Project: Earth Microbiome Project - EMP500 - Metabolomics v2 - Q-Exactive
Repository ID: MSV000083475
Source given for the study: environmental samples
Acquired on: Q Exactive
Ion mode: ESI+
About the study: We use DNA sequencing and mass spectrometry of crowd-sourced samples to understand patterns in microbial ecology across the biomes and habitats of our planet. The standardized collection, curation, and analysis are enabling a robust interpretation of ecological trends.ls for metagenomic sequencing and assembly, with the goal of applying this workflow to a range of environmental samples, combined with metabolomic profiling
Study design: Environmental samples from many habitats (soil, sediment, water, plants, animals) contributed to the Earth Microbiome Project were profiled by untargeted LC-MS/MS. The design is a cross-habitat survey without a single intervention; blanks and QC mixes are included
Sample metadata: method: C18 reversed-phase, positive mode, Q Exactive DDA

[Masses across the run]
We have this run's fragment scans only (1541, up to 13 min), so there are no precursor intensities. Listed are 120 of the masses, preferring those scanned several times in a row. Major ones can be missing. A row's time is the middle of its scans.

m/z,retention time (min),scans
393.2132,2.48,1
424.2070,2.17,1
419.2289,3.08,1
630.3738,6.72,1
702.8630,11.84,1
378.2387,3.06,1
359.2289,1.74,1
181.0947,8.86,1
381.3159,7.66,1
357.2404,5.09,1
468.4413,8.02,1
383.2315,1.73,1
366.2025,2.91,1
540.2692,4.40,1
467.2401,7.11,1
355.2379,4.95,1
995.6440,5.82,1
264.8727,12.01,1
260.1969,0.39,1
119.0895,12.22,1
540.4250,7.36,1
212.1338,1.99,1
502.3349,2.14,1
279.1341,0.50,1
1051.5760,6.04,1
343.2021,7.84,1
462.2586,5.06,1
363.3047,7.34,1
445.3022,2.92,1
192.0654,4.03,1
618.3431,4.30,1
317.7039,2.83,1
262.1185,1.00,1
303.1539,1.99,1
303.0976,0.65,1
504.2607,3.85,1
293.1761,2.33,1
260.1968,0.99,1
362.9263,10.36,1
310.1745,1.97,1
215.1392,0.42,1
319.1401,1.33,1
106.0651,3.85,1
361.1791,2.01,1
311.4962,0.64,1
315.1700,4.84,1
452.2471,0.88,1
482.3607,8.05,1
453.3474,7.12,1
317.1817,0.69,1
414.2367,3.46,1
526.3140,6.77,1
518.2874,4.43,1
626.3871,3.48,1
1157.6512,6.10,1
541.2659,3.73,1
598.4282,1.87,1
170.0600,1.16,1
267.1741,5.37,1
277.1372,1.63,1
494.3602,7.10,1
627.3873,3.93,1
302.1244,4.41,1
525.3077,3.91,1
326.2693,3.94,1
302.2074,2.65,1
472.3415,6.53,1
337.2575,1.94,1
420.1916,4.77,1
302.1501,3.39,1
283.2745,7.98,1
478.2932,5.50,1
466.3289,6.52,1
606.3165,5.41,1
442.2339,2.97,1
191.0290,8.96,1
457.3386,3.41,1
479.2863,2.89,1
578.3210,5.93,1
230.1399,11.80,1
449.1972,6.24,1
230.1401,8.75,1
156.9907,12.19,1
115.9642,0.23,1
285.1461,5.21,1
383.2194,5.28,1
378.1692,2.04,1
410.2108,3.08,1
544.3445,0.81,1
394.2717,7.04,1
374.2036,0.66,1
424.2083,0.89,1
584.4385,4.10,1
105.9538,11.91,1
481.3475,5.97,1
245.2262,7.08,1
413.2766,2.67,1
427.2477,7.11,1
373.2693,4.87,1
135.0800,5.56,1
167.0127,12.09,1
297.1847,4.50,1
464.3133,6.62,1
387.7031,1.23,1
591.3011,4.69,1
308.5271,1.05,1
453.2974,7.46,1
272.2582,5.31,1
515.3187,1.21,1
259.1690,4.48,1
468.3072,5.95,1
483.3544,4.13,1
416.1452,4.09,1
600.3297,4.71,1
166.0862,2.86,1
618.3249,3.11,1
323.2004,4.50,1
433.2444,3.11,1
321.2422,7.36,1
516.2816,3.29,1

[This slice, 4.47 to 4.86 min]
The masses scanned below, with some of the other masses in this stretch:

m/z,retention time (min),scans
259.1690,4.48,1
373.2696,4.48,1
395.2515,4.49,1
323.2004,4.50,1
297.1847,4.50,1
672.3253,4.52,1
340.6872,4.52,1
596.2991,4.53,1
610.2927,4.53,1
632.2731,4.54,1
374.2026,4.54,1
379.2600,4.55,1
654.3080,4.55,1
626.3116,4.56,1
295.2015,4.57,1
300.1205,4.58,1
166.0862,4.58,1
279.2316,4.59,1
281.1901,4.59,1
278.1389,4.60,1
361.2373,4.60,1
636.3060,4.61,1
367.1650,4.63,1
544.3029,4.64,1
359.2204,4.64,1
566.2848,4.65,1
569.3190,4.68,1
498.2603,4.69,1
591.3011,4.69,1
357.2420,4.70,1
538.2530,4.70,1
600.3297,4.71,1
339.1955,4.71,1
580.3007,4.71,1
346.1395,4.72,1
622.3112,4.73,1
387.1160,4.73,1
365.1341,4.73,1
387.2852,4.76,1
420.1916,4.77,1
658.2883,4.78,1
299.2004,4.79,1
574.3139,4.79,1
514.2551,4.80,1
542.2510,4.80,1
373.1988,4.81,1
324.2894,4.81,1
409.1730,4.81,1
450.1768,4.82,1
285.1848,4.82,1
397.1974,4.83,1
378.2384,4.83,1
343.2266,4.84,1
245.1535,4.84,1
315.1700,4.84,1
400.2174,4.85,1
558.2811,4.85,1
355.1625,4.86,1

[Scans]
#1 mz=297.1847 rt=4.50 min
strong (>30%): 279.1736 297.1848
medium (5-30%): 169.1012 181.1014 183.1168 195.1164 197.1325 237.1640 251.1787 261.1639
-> The ion is best explained as C20H25O2+.
Peak assignments: 169.1012 C13H13+; 181.1014 C14H13+; 183.1168 C14H15+; 195.1164 C15H15+; 197.1325 C15H17+; 237.1640 C18H21+ (C2H4O2 lost); 251.1787 C19H23+ (CH2O2 lost); 261.1639 C20H21+ (2 H2O lost); 279.1736 C20H23O+ (H2O lost); 297.1848 C20H25O2+ (precursor)

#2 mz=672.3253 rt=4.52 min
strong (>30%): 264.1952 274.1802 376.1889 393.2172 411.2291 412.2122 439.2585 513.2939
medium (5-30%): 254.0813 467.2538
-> Formula: undetermined. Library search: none.

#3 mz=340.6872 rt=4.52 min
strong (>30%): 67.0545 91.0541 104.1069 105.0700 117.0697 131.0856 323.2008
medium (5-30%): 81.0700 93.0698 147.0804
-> Small ions: 131.0856 C10H11+, 117.0697 C9H9+, 105.0700 C8H9+, 104.1069 C5H14NO+, 93.0698 C7H9+, 91.0541 C7H7+, 81.0700 C6H9+, 67.0545 C5H7+. Often a marker: 104.1069 (choline), 91.0541 (benzyl or tropylium); isomers are possible. Formula: undetermined. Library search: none.

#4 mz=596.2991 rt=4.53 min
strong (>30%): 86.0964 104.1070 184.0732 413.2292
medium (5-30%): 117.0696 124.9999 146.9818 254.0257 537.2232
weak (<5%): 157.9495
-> Small ions: 117.0696 C9H9+, 104.1070 C5H14NO+, 86.0964 C5H12N+. Often a marker: 104.1070 (choline); isomers are possible. Formula: undetermined. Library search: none.

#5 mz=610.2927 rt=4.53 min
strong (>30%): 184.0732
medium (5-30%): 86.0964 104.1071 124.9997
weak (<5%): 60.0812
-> Small ions: 104.1071 C5H14NO+, 86.0964 C5H12N+. Tentative formulas, best first: C34H45NO7P+ 0.32. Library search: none.

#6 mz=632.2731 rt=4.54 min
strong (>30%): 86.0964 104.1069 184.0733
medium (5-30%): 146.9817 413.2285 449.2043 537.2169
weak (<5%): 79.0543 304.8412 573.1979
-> Small ions: 104.1069 C5H14NO+, 86.0964 C5H12N+. Often a marker: 104.1069 (choline); isomers are possible. Formula: undetermined. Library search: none.

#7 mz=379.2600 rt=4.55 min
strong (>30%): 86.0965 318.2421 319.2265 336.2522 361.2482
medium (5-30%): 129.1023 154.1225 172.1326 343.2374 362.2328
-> Tentative composition C21H35N2O4+. Estimated probability 0.70.
Peak assignments: 86.0965 C5H12N+; 129.1023 C6H13N2O+; 154.1225 C9H16NO+; 172.1326 C9H18NO2+; 318.2421 C20H32NO2+ (CH3NO2 lost); 319.2265 C20H31O3+ (CH4N2O lost); 336.2522 C20H34NO3+ (HNCO lost); 343.2374 C21H31N2O2+ (2 H2O lost); 361.2482 C21H33N2O3+ (H2O lost); 362.2328 C21H32NO4+ (NH3 lost)

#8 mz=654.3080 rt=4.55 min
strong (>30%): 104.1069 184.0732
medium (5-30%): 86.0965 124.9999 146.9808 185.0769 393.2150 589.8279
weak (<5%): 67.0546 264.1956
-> Small ions: 104.1069 C5H14NO+, 86.0965 C5H12N+. Often a marker: 104.1069 (choline); isomers are possible. Formula: undetermined. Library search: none.

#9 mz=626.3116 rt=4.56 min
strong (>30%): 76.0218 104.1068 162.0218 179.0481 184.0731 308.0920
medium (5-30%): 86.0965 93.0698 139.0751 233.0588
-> Small ions: 104.1068 C5H14NO+, 93.0698 C7H9+, 86.0965 C5H12N+. Often a marker: 104.1068 (choline); isomers are possible. Formula: undetermined. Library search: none.

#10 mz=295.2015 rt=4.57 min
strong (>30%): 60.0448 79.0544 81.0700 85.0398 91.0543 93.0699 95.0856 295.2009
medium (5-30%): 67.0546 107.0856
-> Tentative composition C16H27N2O3+. Estimated probability 0.80.
Ranked candidates for C16H26N2O3 [M+H]+: CC1=CCC2CC1NC(=O)CCOCCC(=O)NC2(C)C, p=0.12; something else, p=0.88
Peak assignments: 60.0448 C2H6NO+; 67.0546 C5H7+; 79.0544 C6H7+; 81.0700 C6H9+; 85.0398 C3H5N2O+; 91.0543 C7H7+; 93.0699 C7H9+; 95.0856 C7H11+; 107.0856 C8H11+; 295.2009 C16H27N2O3+ (precursor)

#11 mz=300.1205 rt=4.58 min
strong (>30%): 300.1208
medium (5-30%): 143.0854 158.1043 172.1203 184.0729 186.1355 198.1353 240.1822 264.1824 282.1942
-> Small ions: 143.0854 C11H11+. Formula: undetermined. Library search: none.

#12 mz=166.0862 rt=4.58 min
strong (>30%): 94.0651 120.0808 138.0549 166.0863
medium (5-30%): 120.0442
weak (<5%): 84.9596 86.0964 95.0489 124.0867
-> benzocaine, C9H11NO2, [M+H]+, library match (level 2). SMILES CCOC(=O)c1ccc(N)cc1 The isomer Ethyl 3-aminobenzoate (CCOC(=O)c1cccc(N)c1) fits about as well.
Peak assignments: 94.0651 C6H8N+ (C3H4O2 lost); 95.0489 C6H7O+ (C3H5NO lost); 120.0442 C7H6NO+ (C2H6O lost); 138.0549 C7H8NO2+ (C2H4 lost); 166.0863 C9H12NO2+ (precursor)

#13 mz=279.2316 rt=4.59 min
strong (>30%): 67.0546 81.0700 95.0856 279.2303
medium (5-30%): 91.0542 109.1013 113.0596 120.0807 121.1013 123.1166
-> Precursor ion composition C18H31O2+; no structure assigned.
Peak assignments: 67.0546 C5H7+; 81.0700 C6H9+; 91.0542 C7H7+; 95.0856 C7H11+; 109.1013 C8H13+; 113.0596 C6H9O2+; 121.1013 C9H13+; 123.1166 C9H15+; 279.2303 C18H31O2+ (precursor)

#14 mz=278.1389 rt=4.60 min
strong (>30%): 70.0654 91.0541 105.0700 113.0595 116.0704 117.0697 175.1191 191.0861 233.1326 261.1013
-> Small ions: 117.0697 C9H9+, 116.0704 C5H10NO2+, 113.0595 C6H9O2+, 105.0700 C8H9+, 91.0541 C7H7+, 70.0654 C4H8N+. Often a marker: 91.0541 (benzyl or tropylium), 70.0654 (proline immonium); isomers are possible. Formula: undetermined. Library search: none.

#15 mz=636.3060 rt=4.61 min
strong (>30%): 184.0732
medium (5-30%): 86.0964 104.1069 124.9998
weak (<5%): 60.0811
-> Small ions: 104.1069 C5H14NO+, 86.0964 C5H12N+. Often a marker: 104.1069 (choline); isomers are possible. Formula: undetermined. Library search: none.

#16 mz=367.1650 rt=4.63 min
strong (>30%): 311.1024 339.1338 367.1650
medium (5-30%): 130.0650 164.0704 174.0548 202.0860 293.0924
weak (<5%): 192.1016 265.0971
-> Likely formula C21H22N2O4 ([M+H]+, ion C21H23N2O4+). Estimated probability 1.00. Likely class: Benzene and substituted derivatives.
Ranked candidates for C21H22N2O4 [M+H]+: CCOC(=O)c1cccc(N=CC=CNc2cccc(C(=O)OCC)c2)c1 (in silico), p=0.12; CCOC(=O)c1ccnc(C2=CCCC2c2cc(C(=O)OCC)ccn2)c1, p=0.09; CCOC(=O)c1ccc(N=CC=CNc2ccc(C(=O)OCC)cc2)cc1 (in silico), p=0.05; something else, p=0.74
Peak assignments: 130.0650 C9H8N+; 164.0704 C9H10NO2+; 174.0548 C10H8NO2+; 192.1016 C11H14NO2+; 202.0860 C12H12NO2+; 265.0971 C16H13N2O2+; 293.0924 C17H13N2O3+ (C4H10O lost); 311.1024 C17H15N2O4+ (C4H8 lost); 339.1338 C19H19N2O4+ (C2H4 lost); 367.1650 C21H23N2O4+ (precursor)

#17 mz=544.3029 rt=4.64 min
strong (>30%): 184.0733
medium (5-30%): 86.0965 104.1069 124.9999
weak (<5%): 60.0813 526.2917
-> Tentative formulas, best first: C27H47NO8P+ 0.90. Top candidate: [M+H]+ of C27H46NO8P. Assuming C27H47NO8P+: assigned ions: 184.0733 C5H15NO4P+, 124.9999 C2H6O4P+, 104.1069 C5H14NO+, 86.0965 C5H12N+. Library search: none.

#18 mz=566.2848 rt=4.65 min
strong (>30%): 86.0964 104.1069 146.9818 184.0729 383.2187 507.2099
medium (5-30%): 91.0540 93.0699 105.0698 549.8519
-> Mass differences fit C3H9N to 507.2099. Small ions: 105.0698 C8H9+, 104.1069 C5H14NO+, 93.0699 C7H9+, 91.0540 C7H7+, 86.0964 C5H12N+. Often a marker: 104.1069 (choline); isomers are possible. Tentative formulas, best first: C27H46NNaO8P+ 0.13. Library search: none.

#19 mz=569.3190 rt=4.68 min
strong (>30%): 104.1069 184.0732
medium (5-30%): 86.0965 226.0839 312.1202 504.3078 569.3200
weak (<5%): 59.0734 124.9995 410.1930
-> Small ions: 104.1069 C5H14NO+, 86.0965 C5H12N+. Often a marker: 104.1069 (choline); isomers are possible. Tentative formulas, best first: C30H46N2NaO7+ 0.15; C25H50N2O10P+ 0.08. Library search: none.

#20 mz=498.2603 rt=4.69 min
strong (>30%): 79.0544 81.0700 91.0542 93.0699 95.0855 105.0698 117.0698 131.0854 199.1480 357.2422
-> Fragments are those of a lysophosphatidylethanolamine. Mass fits LPE 20:6, C25H40NO7P, as [M+H]+.
Peak assignments: 79.0544 C6H7+; 81.0700 C6H9+; 91.0542 C7H7+; 93.0699 C7H9+; 95.0855 C7H11+; 105.0698 C8H9+; 117.0698 C9H9+; 131.0854 C10H11+; 199.1480 C15H19+; 357.2422 C23H33O3+

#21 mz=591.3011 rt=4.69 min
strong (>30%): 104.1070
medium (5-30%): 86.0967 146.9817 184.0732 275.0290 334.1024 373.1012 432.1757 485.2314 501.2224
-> Small ions: 104.1070 C5H14NO+, 86.0967 C5H12N+. Often a marker: 104.1070 (choline); isomers are possible. Formula: undetermined. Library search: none.

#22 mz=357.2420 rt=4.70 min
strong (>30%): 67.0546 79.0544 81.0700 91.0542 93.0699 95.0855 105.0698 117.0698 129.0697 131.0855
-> Composition C23H33O3+; not identified further. Estimated probability 1.00.
Peak assignments: 67.0546 C5H7+; 79.0544 C6H7+; 81.0700 C6H9+; 91.0542 C7H7+; 93.0699 C7H9+; 95.0855 C7H11+; 105.0698 C8H9+; 117.0698 C9H9+; 129.0697 C10H9+; 131.0855 C10H11+

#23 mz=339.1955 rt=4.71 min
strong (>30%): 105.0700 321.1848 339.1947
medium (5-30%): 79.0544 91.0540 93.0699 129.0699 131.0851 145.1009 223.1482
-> Composition C22H27O3+; not identified further. Estimated probability 1.00.
Peak assignments: 79.0544 C6H7+; 91.0540 C7H7+; 93.0699 C7H9+; 105.0700 C8H9+; 129.0699 C10H9+; 131.0851 C10H11+; 145.1009 C11H13+; 223.1482 C17H19+; 321.1848 C22H25O2+ (H2O lost); 339.1947 C22H27O3+ (precursor)

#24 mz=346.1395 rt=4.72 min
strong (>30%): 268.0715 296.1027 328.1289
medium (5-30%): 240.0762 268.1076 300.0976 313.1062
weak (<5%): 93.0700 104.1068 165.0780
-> Likely formula C17H19N3O5 ([M+H]+, ion C17H20N3O5+). Estimated probability 0.76.
Peak assignments: 104.1068 C5H14NO+; 240.0762 C13H10N3O2+; 268.0715 C14H10N3O3+; 268.1076 C15H14N3O2+ (C2H6O3 lost); 296.1027 C16H14N3O3+; 300.0976 C15H14N3O4+ (C2H6O lost); 313.1062 C16H15N3O4+•; 328.1289 C17H18N3O4+ (H2O lost)

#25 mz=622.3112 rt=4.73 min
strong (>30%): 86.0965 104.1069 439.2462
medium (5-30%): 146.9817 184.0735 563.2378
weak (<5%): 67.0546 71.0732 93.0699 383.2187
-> Tentatively the lipid PC 22:5;O (C30H50NO9P, [M+Na]+). Estimated probability 0.63.
Peak assignments: 86.0965 C5H12N+; 104.1069 C5H14NO+; 146.9817 C2H5NaO4P+; 563.2378 C27H41NaO9P+ (C3H9N lost)

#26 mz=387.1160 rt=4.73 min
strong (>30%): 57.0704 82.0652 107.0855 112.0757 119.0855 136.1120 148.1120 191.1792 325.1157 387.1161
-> Likely formula C17H20N2O7 ([M+Na]+, ion C17H20N2NaO7+). This ion alone may not settle the call. Estimated probability 0.71.
Peak assignments: 57.0704 C4H9+; 82.0652 C5H8N+; 107.0855 C8H11+; 112.0757 C6H10NO+; 119.0855 C9H11+; 136.1120 C9H14N+; 148.1120 C10H14N+; 325.1157 C16H18N2NaO4+ (CH2O3 lost); 387.1161 C17H20N2NaO7+ (precursor)

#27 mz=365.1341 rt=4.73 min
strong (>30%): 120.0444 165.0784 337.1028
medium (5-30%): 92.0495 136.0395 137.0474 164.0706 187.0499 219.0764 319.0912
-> Elutes with scan 26, and together they fit one molecule, C17H20N2O7, as [M+Na]+ there and [M+H]+ here. That would make the ion C17H21N2O7+.
Peak assignments: 92.0495 C6H6N+; 120.0444 C7H6NO+; 136.0395 C7H6NO2+; 164.0706 C9H10NO2+; 165.0784 C9H11NO2+•; 187.0499 C10H7N2O2+; 219.0764 C11H11N2O3+; 319.0912 C15H15N2O6+ (C2H6O lost); 337.1028 C15H17N2O7+ (C2H4 lost)

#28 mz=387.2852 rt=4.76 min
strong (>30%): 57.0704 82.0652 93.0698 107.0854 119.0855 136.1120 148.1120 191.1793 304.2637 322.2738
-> Tentative formulas, best first: C20H39N2O5+ 0.83. Top candidate: [M+H]+ of C20H38N2O5. Assuming C20H39N2O5+: assigned product ions: 191.1793 C14H23+, 148.1120 C10H14N+, 136.1120 C9H14N+, 119.0855 C9H11+, 107.0854 C8H11+, 93.0698 C7H9+, 82.0652 C5H8N+, 57.0704 C4H9+. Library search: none.

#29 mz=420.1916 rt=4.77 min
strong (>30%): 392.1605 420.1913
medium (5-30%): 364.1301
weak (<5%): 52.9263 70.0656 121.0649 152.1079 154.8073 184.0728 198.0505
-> Tentative composition C24H26N3O4+. Estimated probability 0.75.
Peak assignments: 70.0656 C4H8N+; 121.0649 C8H9O+; 152.1079 C9H14NO+; 198.0505 C7H8N3O4+; 364.1301 C20H18N3O4+ (C4H8 lost); 392.1605 C22H22N3O4+ (C2H4 lost); 420.1913 C24H26N3O4+ (precursor)

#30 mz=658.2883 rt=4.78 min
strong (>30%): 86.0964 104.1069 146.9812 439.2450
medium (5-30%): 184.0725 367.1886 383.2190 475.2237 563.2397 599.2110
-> Small ions: 104.1069 C5H14NO+, 86.0964 C5H12N+. Often a marker: 104.1069 (choline); isomers are possible. Formula: undetermined. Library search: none.

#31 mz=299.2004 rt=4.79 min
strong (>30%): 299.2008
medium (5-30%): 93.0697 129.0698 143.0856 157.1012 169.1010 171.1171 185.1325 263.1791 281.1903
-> Composition C20H27O2+; not identified further. Estimated probability 1.00.
Peak assignments: 93.0697 C7H9+; 129.0698 C10H9+; 143.0856 C11H11+; 157.1012 C12H13+; 169.1010 C13H13+; 171.1171 C13H15+; 185.1325 C14H17+; 263.1791 C20H23+ (2 H2O lost); 281.1903 C20H25O+ (H2O lost); 299.2008 C20H27O2+ (precursor)

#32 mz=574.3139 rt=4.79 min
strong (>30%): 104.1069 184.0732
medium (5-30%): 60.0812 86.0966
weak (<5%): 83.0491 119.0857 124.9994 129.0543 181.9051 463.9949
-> Composition C28H49NO9P+; not identified further. Estimated probability 1.00.
Peak assignments: 60.0812 C3H10N+; 86.0966 C5H12N+; 104.1069 C5H14NO+; 124.9994 C2H6O4P+; 184.0732 C5H15NO4P+

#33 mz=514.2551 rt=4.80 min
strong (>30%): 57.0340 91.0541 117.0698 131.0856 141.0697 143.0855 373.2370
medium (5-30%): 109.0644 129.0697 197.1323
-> Mass differences fit C2H8NO4P to 373.2370. Small ions: 143.0855 C11H11+, 141.0697 C11H9+, 131.0856 C10H11+, 129.0697 C10H9+, 117.0698 C9H9+, 109.0644 C7H9O+, 91.0541 C7H7+, 57.0340 C3H5O+. Often a marker: 91.0541 (benzyl or tropylium); isomers are possible. Tentative formulas, best first: C27H36N3O7+ 0.33; C25H41NO8P+ 0.14. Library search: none.

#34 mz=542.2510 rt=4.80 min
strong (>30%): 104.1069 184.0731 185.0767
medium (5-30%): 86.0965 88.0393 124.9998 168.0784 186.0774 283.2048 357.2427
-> Small ions: 104.1069 C5H14NO+, 88.0393 C3H6NO2+, 86.0965 C5H12N+. Often a marker: 104.1069 (choline); isomers are possible. Formula: undetermined. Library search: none.

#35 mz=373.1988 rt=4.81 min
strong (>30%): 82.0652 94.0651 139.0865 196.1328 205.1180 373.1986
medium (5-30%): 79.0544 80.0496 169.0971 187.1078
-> Tentative composition C20H30NaO5+. A better scan would help confirm this. Some main peaks are unassigned, so the spectrum may be mixed.

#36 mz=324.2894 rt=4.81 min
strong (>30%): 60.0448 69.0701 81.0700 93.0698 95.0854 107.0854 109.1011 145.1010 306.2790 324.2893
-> Composition C20H38NO2+; not identified further. Estimated probability 1.00.
Peak assignments: 60.0448 C2H6NO+; 69.0701 C5H9+; 81.0700 C6H9+; 93.0698 C7H9+; 95.0854 C7H11+; 107.0854 C8H11+; 109.1011 C8H13+; 145.1010 C11H13+; 306.2790 C20H36NO+ (H2O lost); 324.2893 C20H38NO2+ (precursor)

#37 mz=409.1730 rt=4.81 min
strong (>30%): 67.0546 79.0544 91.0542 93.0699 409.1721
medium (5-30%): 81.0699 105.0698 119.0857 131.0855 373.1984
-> Small ions: 131.0855 C10H11+, 119.0857 C9H11+, 105.0698 C8H9+, 93.0699 C7H9+, 91.0542 C7H7+, 81.0699 C6H9+, 79.0544 C6H7+, 67.0546 C5H7+. Often a marker: 91.0542 (benzyl or tropylium); isomers are possible. Formula: undetermined. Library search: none.

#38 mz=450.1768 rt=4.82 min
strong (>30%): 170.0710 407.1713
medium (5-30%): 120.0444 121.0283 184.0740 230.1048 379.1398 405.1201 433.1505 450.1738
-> Tentative composition C23H24N5O5+. Estimated probability 0.68.
Peak assignments: 120.0444 C7H6NO+; 121.0283 C7H5O2+; 170.0710 C10H8N3+; 230.1048 C13H14N2O2+•; 379.1398 C20H19N4O4+ (C3H5NO lost); 405.1201 C21H17N4O5+ (C2H7N lost); 407.1713 C22H23N4O4+ (HNCO lost); 433.1505 C23H21N4O5+ (NH3 lost); 450.1738 C23H24N5O5+ (precursor)

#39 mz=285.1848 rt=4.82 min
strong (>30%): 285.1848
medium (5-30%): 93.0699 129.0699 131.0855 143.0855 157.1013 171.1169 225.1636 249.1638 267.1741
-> Mass differences fit H2O to 267.1741, 2 H2O to 249.1638, C2H4O2 to 225.1636. Small ions: 171.1169 C13H15+, 157.1013 C12H13+, 143.0855 C11H11+, 131.0855 C10H11+, 129.0699 C10H9+, 93.0699 C7H9+. Formula: undetermined. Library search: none.

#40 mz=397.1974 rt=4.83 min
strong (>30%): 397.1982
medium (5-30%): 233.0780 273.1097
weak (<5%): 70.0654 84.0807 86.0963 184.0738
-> Small ions: 86.0963 C5H12N+, 84.0807 C5H10N+, 70.0654 C4H8N+. Formula: undetermined. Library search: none.

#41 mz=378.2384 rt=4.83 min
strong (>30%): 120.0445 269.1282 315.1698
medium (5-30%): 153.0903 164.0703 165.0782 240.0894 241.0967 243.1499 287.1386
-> Tentative formulas, best first: C20H32N3O4+ 0.18. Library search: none.

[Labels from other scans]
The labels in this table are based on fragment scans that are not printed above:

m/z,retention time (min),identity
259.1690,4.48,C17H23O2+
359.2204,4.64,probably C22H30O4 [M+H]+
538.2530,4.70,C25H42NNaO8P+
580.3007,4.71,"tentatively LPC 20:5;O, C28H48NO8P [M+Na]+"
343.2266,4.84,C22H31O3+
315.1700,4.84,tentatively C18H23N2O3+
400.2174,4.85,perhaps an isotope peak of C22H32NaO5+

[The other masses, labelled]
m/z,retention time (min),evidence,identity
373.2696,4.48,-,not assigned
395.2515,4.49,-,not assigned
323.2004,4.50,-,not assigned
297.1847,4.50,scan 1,C20H25O2+
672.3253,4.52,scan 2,not assigned
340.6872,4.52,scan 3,not assigned
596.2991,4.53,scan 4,not assigned
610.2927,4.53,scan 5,not assigned
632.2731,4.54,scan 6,not assigned
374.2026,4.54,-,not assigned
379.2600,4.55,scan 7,tentatively C21H35N2O4+
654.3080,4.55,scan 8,not assigned
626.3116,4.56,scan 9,not assigned
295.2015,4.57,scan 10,tentatively C16H27N2O3+
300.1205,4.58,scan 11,not assigned
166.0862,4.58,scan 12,"putatively benzocaine or an isomer, C9H11NO2 [M+H]+"
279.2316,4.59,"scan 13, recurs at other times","C18H31O2+ (perhaps background, or a peak's tail)"
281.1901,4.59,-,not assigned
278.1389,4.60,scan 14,not assigned
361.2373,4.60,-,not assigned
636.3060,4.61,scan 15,not assigned
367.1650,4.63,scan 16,probably C21H22N2O4 [M+H]+
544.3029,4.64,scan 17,not assigned
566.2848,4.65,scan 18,not assigned
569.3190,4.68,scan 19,not assigned
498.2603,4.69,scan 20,"LPE 20:6, C25H40NO7P [M+H]+"
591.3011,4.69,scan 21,not assigned
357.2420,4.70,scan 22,C23H33O3+
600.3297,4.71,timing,probably [M+H]+ of the molecule that gives 622.3112 (tentatively PC 22:5;O)
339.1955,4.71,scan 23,C22H27O3+
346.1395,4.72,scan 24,probably C17H19N3O5 [M+H]+
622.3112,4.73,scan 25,"tentatively PC 22:5;O, C30H50NO9P [M+Na]+"
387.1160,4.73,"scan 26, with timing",probably [M+Na]+ of the molecule that gives 365.1341 (C17H20N2O7)
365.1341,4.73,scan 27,probably C17H20N2O7 [M+H]+
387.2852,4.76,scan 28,not assigned
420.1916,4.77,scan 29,tentatively C24H26N3O4+
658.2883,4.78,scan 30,not assigned
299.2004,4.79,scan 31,C20H27O2+
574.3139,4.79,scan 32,C28H49NO9P+
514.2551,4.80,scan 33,not assigned
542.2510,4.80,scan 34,not assigned
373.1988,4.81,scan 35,tentatively C20H30NaO5+ (the spectrum may be mixed)
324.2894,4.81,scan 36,C20H38NO2+
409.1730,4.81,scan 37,not assigned
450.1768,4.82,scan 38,tentatively C23H24N5O5+
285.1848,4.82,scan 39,not assigned
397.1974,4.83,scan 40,not assigned
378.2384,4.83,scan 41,not assigned
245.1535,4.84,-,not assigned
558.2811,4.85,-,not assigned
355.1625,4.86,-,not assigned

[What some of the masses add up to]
- At 4.73 min, 2 masses probably come from one molecule, tentatively PC 22:5;O (C30H50NO9P): 622.3112 [M+Na]+ and 600.3297 [M+H]+.
- At 4.73 min, 2 masses probably come from one molecule, C17H20N2O7: 365.1341 [M+H]+ and 387.1160 [M+Na]+.